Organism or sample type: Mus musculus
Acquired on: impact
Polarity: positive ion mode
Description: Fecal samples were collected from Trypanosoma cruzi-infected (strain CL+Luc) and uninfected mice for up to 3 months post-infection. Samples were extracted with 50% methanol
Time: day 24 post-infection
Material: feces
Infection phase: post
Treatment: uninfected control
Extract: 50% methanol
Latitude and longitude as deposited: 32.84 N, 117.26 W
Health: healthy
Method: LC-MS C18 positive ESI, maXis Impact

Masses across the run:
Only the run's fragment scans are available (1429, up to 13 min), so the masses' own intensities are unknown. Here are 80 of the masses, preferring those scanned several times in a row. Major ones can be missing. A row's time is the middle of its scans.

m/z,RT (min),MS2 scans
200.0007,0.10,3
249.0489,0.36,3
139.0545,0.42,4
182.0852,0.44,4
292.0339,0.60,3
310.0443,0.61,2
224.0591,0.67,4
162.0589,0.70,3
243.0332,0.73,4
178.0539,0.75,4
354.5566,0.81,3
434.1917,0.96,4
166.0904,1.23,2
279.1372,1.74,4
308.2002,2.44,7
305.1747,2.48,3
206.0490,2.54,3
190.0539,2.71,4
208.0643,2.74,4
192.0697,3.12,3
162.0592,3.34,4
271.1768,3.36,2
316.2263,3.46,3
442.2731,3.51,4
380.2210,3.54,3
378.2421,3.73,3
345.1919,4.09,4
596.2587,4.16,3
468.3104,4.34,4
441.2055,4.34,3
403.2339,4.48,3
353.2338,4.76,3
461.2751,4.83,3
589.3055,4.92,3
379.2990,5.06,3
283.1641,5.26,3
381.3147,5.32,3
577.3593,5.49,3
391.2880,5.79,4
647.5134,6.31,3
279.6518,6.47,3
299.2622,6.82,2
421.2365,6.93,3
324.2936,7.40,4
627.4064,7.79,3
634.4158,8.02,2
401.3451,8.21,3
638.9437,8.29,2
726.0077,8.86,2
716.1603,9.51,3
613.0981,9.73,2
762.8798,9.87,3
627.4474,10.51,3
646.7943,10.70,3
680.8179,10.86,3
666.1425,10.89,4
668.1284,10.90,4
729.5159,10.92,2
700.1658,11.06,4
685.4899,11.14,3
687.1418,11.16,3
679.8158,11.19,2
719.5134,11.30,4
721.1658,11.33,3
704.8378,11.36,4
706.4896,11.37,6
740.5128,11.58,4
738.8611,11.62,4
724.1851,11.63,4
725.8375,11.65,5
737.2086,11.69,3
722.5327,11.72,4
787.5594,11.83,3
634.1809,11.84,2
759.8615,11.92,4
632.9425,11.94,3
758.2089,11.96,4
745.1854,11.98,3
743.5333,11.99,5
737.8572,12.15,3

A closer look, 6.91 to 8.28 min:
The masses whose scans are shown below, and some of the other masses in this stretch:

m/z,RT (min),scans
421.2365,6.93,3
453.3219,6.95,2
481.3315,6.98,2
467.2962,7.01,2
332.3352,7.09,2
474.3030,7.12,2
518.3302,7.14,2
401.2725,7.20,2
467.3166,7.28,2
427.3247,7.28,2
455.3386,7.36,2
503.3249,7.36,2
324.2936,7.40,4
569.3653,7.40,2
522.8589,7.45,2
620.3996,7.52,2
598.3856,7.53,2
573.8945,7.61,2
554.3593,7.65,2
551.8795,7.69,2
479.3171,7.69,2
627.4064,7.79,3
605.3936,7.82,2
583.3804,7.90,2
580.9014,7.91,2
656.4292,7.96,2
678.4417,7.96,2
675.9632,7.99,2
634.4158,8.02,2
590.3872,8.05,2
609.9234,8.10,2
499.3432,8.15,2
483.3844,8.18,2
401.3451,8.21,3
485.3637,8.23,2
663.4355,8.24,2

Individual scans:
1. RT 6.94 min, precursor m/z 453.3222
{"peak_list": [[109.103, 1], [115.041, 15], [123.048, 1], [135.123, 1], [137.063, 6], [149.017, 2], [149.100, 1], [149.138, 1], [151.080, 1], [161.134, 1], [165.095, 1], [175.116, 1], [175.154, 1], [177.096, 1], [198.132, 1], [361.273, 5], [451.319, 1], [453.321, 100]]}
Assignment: Ion C24H46NaO6+, likely [M+Na]+ of C24H46O6; structure open. A better scan would help confirm this. Confidence 0.86.
Peaks:
  161.134 C12H17+
  115.041 C5H7O3+
  109.103 C8H13+

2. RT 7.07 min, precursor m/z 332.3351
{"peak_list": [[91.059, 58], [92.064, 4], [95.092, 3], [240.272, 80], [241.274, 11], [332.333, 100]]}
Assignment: The ion is C23H42N+. A better scan would help confirm this. Some main peaks are unassigned, so the spectrum may be mixed.

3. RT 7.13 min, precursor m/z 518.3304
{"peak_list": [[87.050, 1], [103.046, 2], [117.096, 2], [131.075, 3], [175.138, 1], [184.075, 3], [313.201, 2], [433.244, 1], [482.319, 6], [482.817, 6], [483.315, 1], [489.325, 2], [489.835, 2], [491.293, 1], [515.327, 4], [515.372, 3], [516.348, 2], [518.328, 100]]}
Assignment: Best ion formula, uncertain: C26H49NO7P+. A better scan would help confirm this.

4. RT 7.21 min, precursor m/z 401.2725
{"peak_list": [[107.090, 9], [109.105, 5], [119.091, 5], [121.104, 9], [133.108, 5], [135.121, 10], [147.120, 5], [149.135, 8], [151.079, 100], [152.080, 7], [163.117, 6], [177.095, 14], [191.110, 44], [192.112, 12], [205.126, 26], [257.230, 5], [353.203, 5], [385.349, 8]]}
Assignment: Best ion formula, uncertain: C23H38NaO4+. Another ion of the same compound would help confirm this. Some main peaks are unassigned, so the spectrum may be mixed.

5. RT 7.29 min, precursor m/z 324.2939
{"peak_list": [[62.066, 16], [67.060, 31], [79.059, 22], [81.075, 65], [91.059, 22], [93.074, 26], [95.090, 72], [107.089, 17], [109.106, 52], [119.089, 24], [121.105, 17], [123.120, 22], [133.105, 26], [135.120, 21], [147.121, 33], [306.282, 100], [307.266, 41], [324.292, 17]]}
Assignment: Best ion formula, uncertain: C20H38NO2+. A better scan would help confirm this. Some main peaks are unassigned, so the spectrum may be mixed.

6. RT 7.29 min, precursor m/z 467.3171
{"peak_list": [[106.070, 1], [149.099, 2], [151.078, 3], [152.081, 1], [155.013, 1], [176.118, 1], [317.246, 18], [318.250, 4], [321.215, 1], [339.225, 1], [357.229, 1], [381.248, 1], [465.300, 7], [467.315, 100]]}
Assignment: Best ion formula, uncertain: C28H44NaO4+. A better scan would help confirm this. Confidence 0.81.
Peaks:
  467.315 C28H44NaO4+ precursor
  317.246 C19H34NaO2+

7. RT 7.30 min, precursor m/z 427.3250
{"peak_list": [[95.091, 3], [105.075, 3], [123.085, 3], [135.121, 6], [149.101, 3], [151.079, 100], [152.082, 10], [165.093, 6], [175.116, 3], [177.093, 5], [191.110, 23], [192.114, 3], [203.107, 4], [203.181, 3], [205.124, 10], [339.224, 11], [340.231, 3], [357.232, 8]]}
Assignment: Best ion formula, uncertain: C28H43O3+. Some main peaks are unassigned, so the spectrum may be mixed.

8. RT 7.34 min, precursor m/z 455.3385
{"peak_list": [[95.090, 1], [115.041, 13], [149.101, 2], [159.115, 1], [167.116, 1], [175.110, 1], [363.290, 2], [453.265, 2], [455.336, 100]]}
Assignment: Best ion formula, uncertain: C24H48NaO6+.

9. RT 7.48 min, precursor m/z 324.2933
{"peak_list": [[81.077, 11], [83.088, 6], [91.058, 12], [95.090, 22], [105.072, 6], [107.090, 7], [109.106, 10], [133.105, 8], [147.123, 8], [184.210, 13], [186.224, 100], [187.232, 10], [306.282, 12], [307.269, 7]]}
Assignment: Probably NAE 18:2, C20H37NO2, as [M+H]+. Confidence 0.85.
Peaks:
  306.282 C20H36NO+ (loss of H2O)
  186.224 C12H28N+

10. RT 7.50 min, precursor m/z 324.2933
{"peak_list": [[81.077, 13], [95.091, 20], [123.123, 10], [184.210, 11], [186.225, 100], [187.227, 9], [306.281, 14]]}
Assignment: The ion is C20H38NO2+. Some main peaks are unassigned, so the spectrum may be mixed.

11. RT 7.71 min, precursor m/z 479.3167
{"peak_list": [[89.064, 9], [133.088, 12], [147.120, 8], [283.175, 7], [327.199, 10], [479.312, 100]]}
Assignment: Best ion formula, uncertain: C29H44NaO4+. A better scan would help confirm this.

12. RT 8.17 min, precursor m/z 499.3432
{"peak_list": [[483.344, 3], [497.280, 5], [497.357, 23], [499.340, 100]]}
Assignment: Best ion formula, uncertain: C29H48NaO5+. A better scan would help confirm this.

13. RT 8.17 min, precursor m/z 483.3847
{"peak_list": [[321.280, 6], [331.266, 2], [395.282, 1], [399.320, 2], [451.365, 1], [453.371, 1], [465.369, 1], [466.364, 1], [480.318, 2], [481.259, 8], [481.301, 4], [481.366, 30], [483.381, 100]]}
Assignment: Best ion formula, uncertain: C30H52NaO3+. A better scan would help confirm this.

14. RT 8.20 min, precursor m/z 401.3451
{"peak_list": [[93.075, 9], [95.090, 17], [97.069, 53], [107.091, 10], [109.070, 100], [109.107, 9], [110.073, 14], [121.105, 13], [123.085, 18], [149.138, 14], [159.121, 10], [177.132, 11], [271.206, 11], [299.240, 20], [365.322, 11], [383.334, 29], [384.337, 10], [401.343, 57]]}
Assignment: Ion C27H45O2+, likely [M+H]+ of C27H44O2; structure open. Some main peaks are unassigned, so the spectrum may be mixed.

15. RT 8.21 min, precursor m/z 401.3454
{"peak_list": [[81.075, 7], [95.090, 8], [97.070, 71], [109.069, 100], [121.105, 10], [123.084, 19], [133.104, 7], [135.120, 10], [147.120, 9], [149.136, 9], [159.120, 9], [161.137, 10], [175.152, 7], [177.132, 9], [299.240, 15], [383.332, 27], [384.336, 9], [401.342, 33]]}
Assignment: Ion C27H45O2+, likely [M+H]+ of C27H44O2; structure open. Some main peaks are unassigned, so the spectrum may be mixed.

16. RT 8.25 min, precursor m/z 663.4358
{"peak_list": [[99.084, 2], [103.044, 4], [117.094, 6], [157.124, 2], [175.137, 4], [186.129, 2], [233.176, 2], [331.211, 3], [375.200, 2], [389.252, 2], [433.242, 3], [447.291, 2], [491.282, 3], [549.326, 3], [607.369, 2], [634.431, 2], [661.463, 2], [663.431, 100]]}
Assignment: Precursor loses C4H8 to 607.369. No confident formula. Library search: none.

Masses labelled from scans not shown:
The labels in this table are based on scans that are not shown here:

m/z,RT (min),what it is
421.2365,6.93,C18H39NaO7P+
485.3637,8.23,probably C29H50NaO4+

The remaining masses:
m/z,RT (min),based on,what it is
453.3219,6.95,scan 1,probably C24H46O6 [M+Na]+
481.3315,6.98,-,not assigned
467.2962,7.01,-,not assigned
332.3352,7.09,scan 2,probably C23H42N+ (the spectrum may be mixed)
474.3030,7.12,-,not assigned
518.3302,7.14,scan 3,tentatively C26H49NO7P+
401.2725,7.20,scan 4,tentatively C23H38NaO4+ (the spectrum may be mixed)
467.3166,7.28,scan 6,tentatively C28H44NaO4+
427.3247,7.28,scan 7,tentatively C28H43O3+ (the spectrum may be mixed)
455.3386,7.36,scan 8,tentatively C24H48NaO6+
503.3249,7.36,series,"likely a PEG-type polymer or detergent, one of a series 44.026 Da apart in neutral mass"
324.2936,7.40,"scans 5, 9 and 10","likely NAE 18:2, C20H37NO2 [M+H]+"
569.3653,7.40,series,"likely a PEG-type polymer or detergent, one of a series 44.026 Da apart in neutral mass"
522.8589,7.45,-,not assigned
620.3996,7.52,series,"likely a PEG-type polymer or detergent, one of a series 44.026 Da apart in neutral mass"
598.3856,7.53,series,"likely a PEG-type polymer or detergent, one of a series 44.026 Da apart in neutral mass"
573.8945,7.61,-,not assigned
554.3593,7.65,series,"likely a PEG-type polymer or detergent, one of a series 44.026 Da apart in neutral mass"
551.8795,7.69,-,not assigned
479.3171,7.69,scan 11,tentatively C29H44NaO4+
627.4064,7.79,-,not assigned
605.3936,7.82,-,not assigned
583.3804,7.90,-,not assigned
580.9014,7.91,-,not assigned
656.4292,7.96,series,"likely a PEG-type polymer or detergent, one of a series 44.026 Da apart in neutral mass"
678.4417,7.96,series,"likely a PEG-type polymer or detergent, one of a series 44.026 Da apart in neutral mass"
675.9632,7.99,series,"likely a PEG-type polymer or detergent, one of a series 44.026 Da apart in neutral mass"
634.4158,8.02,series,"likely a PEG-type polymer or detergent, one of a series 44.026 Da apart in neutral mass"
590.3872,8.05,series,"likely a PEG-type polymer or detergent, one of a series 44.026 Da apart in neutral mass"
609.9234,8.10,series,"likely a PEG-type polymer or detergent, one of a series 44.026 Da apart in neutral mass"
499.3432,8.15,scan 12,tentatively C29H48NaO5+
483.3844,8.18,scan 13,tentatively C30H52NaO3+
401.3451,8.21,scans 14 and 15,probably C27H44O2 [M+H]+ (the spectrum may be mixed)
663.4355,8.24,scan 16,not assigned